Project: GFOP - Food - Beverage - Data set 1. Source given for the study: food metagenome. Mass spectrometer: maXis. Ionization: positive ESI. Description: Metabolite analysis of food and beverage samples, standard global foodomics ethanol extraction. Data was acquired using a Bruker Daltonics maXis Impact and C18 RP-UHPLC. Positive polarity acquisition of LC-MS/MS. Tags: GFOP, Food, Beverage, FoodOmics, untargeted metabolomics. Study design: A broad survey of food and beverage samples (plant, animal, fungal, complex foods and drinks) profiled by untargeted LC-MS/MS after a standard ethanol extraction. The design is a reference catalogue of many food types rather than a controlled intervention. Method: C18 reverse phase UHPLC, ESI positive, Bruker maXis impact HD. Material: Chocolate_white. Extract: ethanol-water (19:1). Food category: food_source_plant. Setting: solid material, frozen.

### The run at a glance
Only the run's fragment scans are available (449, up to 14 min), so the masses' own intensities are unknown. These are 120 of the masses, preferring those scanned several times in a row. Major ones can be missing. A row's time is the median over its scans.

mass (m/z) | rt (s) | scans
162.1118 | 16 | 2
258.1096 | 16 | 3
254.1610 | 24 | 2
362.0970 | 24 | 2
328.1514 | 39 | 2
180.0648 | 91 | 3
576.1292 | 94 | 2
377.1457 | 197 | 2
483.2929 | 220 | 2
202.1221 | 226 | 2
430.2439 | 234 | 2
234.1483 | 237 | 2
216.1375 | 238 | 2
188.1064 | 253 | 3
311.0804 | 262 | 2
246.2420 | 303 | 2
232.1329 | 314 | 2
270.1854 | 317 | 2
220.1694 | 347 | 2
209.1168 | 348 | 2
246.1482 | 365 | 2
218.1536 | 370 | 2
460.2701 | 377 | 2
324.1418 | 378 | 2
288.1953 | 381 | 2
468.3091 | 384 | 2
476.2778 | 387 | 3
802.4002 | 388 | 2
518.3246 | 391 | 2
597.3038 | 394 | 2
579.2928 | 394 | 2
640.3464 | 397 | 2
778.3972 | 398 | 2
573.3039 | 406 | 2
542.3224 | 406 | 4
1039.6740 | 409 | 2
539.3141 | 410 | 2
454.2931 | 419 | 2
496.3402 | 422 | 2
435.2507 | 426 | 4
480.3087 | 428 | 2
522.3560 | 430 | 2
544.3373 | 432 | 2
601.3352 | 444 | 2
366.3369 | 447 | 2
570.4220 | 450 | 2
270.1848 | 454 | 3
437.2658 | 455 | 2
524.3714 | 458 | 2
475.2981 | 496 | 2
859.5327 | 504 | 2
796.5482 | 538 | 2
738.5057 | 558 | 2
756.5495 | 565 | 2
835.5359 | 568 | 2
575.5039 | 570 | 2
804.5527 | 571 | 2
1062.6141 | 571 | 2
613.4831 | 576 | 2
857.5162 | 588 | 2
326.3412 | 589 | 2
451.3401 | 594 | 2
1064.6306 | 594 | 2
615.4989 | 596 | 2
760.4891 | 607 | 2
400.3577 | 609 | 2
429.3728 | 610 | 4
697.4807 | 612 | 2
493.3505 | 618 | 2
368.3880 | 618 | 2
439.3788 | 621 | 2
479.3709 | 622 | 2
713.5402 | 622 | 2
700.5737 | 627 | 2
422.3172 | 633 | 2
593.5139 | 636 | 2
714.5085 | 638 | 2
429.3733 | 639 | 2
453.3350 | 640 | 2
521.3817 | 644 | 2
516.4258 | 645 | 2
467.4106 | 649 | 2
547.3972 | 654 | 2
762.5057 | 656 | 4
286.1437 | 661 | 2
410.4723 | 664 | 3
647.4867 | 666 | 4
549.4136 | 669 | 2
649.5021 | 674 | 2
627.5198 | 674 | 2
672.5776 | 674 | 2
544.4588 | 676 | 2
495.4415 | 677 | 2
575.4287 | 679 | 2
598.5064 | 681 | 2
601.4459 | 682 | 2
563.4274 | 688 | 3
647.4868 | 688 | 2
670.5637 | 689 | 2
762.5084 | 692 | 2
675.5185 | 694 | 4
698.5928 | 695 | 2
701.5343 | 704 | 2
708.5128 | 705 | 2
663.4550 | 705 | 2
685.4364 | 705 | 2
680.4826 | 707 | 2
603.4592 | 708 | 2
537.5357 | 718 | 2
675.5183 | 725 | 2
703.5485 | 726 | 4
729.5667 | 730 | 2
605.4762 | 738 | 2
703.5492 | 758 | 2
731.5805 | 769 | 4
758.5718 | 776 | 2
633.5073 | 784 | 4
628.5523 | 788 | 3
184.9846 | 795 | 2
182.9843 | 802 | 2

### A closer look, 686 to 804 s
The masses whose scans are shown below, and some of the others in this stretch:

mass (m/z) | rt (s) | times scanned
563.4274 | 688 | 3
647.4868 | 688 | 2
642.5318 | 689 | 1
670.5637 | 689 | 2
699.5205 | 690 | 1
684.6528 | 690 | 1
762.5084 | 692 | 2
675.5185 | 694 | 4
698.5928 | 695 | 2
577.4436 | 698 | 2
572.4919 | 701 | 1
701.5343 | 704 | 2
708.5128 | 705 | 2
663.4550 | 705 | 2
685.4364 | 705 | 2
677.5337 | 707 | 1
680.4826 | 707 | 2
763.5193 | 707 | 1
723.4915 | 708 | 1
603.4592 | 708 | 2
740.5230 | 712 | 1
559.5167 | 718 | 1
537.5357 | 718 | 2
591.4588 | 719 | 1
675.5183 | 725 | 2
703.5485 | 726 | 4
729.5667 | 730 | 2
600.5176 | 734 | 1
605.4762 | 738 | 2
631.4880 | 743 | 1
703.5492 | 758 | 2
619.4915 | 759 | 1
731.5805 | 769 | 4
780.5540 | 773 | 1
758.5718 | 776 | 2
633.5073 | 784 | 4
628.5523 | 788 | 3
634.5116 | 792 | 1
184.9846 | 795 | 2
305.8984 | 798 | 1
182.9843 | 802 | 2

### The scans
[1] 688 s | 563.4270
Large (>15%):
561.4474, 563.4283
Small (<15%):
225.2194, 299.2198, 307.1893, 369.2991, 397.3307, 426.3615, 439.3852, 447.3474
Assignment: Ion formula C32H60NaO6+; adduct and structure open. This scan alone may not settle the call.

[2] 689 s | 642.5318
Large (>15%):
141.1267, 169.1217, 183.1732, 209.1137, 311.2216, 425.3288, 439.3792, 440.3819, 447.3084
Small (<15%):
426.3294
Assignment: Ion formula C37H72NO7+; adduct and structure open. This ion alone may not settle the call.

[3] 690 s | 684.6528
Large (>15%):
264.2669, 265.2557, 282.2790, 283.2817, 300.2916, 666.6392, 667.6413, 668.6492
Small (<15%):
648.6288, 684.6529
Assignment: Ion C42H86NO5+, likely [M+H]+ of C42H85NO5; structure open. Estimated probability 0.97.
Assigned peaks: 264.2669 C18H34N+ | 282.2790 C18H36NO+ | 648.6288 C42H82NO3+ | 666.6392 C42H84NO4+ | 684.6529 precursor

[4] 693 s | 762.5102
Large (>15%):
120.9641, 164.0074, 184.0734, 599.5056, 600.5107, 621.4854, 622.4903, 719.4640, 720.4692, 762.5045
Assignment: Ion formula C41H74NNaO8P+; adduct and structure open. Estimated probability 0.95.
Assigned peaks: 164.0074 C2H8NNaO4P+ | 720.4692 C39H70NaO8P+• | 762.5045 precursor

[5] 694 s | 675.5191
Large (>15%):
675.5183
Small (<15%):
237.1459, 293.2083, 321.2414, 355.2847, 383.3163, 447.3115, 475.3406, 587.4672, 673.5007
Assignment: Ion formula probably C39H72NaO7+.
Assigned peaks: 321.2414 C20H33O3+ | 355.2847 C21H39O4+ | 587.4672 C37H63O5+ | 675.5183 precursor

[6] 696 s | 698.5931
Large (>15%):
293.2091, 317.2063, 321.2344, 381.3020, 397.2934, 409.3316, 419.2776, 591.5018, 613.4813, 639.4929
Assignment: Ion formula probably C41H80NO7+.

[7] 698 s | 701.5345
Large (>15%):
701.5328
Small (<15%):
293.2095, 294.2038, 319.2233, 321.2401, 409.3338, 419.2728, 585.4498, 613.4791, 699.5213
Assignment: Ion formula probably C41H74NaO7+.
Assigned peaks: 293.2095 C18H29O3+ | 419.2728 C23H40NaO5+ | 585.4498 C35H62NaO5+ | 701.5328 precursor

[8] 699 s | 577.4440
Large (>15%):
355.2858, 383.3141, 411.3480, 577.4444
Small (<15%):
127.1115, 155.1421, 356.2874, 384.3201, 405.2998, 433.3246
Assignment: Ion formula C33H62NaO6+; adduct and structure open.

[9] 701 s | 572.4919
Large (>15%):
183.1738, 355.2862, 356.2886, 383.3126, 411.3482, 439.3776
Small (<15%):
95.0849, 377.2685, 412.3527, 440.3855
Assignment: Lipid: TG 30:0 (C33H62O6, [M+NH4]+).
Assigned peaks: 95.0849 C7H11+ | 183.1738 C12H23O+ | 383.3126 C23H43O4+ | 439.3776 C27H51O4+ | 440.3855 C30H50NO+

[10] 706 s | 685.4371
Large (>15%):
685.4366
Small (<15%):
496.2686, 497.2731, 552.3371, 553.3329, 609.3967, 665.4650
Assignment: Ion formula probably C42H63NaO4P+. This ion alone may not settle the call.

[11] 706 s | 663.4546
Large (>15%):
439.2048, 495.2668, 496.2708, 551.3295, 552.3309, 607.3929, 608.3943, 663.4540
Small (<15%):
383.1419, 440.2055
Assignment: Ion formula C42H64O4P+; adduct and structure open. This scan alone may not settle the call.

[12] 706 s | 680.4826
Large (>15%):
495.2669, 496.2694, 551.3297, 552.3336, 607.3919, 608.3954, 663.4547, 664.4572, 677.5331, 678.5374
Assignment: Ion formula probably C42H67NO4P+. This scan alone may not settle the call.

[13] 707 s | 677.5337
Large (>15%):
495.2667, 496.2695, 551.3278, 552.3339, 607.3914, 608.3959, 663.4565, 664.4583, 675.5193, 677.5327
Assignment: Ion formula probably C39H74NaO7+. Much of the strong signal is not assigned to this ion.

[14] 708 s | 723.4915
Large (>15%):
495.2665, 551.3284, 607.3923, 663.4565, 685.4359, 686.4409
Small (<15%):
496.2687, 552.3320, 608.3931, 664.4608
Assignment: Ion formula probably C41H72O8P+. This scan alone may not settle the call. Much of the strong signal is not assigned to this ion.

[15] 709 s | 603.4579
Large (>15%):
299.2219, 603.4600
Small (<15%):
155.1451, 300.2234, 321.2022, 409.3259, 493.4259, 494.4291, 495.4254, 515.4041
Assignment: Ion formula probably C35H64NaO6+.
Assigned peaks: 299.2219 C17H31O4+ | 321.2022 C17H30NaO4+ | 409.3259 C23H46NaO4+ | 493.4259 C31H57O4+ | 603.4600 precursor

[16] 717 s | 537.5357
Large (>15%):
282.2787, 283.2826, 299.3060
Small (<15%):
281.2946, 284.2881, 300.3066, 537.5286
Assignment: [M+H]+ of C34H68N2O2; a weak lead is N-[2-(hexadecanoylamino)ethyl]hexadecanamide, CCCCCCCCCCCCCCCC(=O)NCCNC(=O)CCCCCCCCCCCCCCC or something close to it. Estimated probability 0.68. Likely class: Fatty Acyls.
Assigned peaks: 281.2946 C18H37N2+ | 282.2787 C18H36NO+ | 299.3060 C18H39N2O+ | 537.5286 precursor

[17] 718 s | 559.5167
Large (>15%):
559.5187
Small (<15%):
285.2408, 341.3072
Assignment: Comes out with scan 16, and together they fit one molecule, C34H68N2O2, as [M+H]+ there and [M+Na]+ here. The ion is then C34H68N2NaO2+.

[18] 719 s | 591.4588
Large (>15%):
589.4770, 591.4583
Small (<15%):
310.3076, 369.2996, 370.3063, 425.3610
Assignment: Ion formula probably C34H64NaO6+.

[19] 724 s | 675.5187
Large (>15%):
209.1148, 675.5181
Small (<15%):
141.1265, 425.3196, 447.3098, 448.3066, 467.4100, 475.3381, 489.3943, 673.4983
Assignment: Ion formula probably C39H72NaO7+.
Assigned peaks: 141.1265 C9H17O+ | 209.1148 C10H18NaO3+ | 425.3196 C23H46NaO5+ | 467.4100 C29H55O4+ | 475.3381 C27H48NaO5+ | 489.3943 C31H53O4+ | 675.5181 precursor

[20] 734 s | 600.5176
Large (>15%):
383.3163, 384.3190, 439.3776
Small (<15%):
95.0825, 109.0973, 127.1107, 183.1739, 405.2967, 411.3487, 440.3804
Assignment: Lipid: TG 32:0 (C35H66O6, [M+NH4]+).
Assigned peaks: 127.1107 C8H15O+ | 183.1739 C12H23O+ | 439.3776 C27H51O4+

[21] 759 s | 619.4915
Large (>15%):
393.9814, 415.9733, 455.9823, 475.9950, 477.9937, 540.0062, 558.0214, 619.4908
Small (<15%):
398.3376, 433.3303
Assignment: Ion formula C36H68NaO6+; adduct and structure open. This scan alone may not settle the call. Much of the strong signal is not assigned to this ion.

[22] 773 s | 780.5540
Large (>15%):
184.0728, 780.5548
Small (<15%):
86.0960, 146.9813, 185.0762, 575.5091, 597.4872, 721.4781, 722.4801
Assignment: Ion formula probably C42H80NNaO8P+. Estimated probability 0.62. Likely class: Glycerophospholipids.
Assigned peaks: 146.9813 C2H5NaO4P+ | 597.4872 C39H65O4+ | 721.4781 C39H71NaO8P+ | 780.5548 precursor

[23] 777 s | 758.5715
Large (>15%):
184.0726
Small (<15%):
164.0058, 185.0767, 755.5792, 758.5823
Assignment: Fragments are those of a phosphatidylcholine. Mass fits PC 34:2, C42H80NO8P, as [M+H]+.
Assigned peaks: 184.0726 C5H15NO4P+

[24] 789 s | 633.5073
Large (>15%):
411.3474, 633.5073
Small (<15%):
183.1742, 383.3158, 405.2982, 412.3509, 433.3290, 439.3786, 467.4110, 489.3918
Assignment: Ion C37H70NaO6+, likely [M+Na]+ of C37H70O6; structure open. Estimated probability 0.99.
Assigned peaks: 183.1742 C12H23O+ | 383.3158 C23H43O4+ | 405.2982 C23H42NaO4+ | 411.3474 C25H47O4+ | 433.3290 C25H46NaO4+ | 439.3786 C27H51O4+ | 489.3918 C29H54NaO4+ | 633.5073 precursor

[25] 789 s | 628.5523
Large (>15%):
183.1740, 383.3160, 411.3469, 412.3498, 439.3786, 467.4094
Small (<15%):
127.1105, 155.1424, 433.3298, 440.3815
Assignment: Elutes with scan 24, and together they fit one molecule, C37H70O6, as [M+Na]+ there and [M+NH4]+ here. [M+NH4]+ of TG 34:0, C37H70O6 (rule-based lipid annotation). Sum composition; the individual chains are not resolved.
Assigned peaks: 127.1105 C8H15O+ | 155.1424 C10H19O+ | 183.1740 C12H23O+ | 383.3160 C23H43O4+ | 411.3469 C25H47O4+ | 439.3786 C27H51O4+ | 467.4094 C29H55O4+

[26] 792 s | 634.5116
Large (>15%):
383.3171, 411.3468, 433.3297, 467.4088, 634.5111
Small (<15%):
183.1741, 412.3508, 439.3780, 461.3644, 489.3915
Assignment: Ion formula probably C37H70NaO6+.

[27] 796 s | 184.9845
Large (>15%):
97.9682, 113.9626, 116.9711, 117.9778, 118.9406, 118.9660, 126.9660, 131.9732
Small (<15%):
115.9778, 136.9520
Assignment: Reads as inorganic or metal-containing ion. Estimated probability 0.80.

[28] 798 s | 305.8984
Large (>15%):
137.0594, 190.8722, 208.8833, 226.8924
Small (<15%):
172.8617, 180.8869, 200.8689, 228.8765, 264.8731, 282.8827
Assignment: Reads as inorganic or metal-containing ion. Estimated probability 0.80.

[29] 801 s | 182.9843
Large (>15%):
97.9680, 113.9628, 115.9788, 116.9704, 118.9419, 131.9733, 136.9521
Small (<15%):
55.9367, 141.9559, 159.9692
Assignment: Reads as inorganic or metal-containing ion. Estimated probability 0.80.

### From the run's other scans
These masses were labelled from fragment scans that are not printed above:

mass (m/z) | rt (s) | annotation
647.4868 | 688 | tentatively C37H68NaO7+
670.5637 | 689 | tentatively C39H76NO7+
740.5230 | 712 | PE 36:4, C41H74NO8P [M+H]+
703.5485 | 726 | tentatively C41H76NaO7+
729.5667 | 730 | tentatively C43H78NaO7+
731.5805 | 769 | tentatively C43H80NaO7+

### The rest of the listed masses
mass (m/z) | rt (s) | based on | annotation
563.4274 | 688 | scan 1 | probably C32H60NaO6+
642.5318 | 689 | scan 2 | probably C37H72NO7+
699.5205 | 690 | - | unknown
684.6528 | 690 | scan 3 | probably C42H85NO5 [M+H]+
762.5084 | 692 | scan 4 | C41H74NNaO8P+
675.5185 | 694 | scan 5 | tentatively C39H72NaO7+
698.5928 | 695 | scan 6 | tentatively C41H80NO7+
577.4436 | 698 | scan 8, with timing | probably [M+Na]+ of the molecule that gives 572.4919 (TG 30:0)
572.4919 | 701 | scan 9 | TG 30:0, C33H62O6 [M+NH4]+
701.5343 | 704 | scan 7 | tentatively C41H74NaO7+
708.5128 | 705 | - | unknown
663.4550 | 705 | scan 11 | probably C42H64O4P+
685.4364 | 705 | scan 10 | tentatively C42H63NaO4P+
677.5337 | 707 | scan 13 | tentatively C39H74NaO7+ (the spectrum may be mixed)
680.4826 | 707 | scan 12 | tentatively C42H67NO4P+
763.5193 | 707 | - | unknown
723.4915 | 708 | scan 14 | tentatively C41H72O8P+ (the spectrum may be mixed)
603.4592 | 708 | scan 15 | tentatively C35H64NaO6+
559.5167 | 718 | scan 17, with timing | probably [M+Na]+ of the molecule that gives 537.5357 (tentatively N-[2-(hexadecanoylamino)ethyl]hexadecanamide or an isomer), usually a lab contaminant
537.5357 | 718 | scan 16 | tentatively N-[2-(hexadecanoylamino)ethyl]hexadecanamide or an isomer, C34H68N2O2 [M+H]+, usually a lab contaminant
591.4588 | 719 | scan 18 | tentatively C34H64NaO6+
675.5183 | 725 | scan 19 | tentatively C39H72NaO7+
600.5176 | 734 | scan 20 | TG 32:0, C35H66O6 [M+NH4]+
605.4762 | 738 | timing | probably [M+Na]+ of the molecule that gives 600.5176 (TG 32:0)
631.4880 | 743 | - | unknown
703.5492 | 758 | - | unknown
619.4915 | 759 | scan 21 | probably C36H68NaO6+ (the spectrum may be mixed)
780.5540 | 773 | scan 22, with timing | probably [M+Na]+ of the molecule that gives 758.5718 (PC 34:2)
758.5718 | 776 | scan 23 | PC 34:2, C42H80NO8P [M+H]+
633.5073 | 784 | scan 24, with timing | probably [M+Na]+ of the molecule that gives 628.5523 (TG 34:0)
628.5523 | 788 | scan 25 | TG 34:0, C37H70O6 [M+NH4]+
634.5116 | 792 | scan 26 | perhaps an isotope peak of C37H70NaO6+
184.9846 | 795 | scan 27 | probably an inorganic or metal-containing ion
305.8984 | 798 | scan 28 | probably an inorganic or metal-containing ion
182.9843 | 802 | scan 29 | probably an inorganic or metal-containing ion

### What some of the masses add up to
- At 701 s, 2 masses probably come from one molecule, TG 30:0 (C33H62O6): 572.4919 [M+NH4]+ and 577.4436 [M+Na]+.
- At 718 s, 2 masses probably come from one molecule, tentatively N-[2-(hexadecanoylamino)ethyl]hexadecanamide or an isomer (C34H68N2O2), usually a lab contaminant: 537.5357 [M+H]+ and 559.5167 [M+Na]+.
- At 734 s, 2 masses probably come from one molecule, TG 32:0 (C35H66O6): 600.5176 [M+NH4]+ and 605.4762 [M+Na]+.
- At 776 s, 2 masses probably come from one molecule, PC 34:2 (C42H80NO8P): 758.5718 [M+H]+ and 780.5540 [M+Na]+.
- At 788 s, 2 masses probably come from one molecule, TG 34:0 (C37H70O6): 628.5523 [M+NH4]+ and 633.5073 [M+Na]+.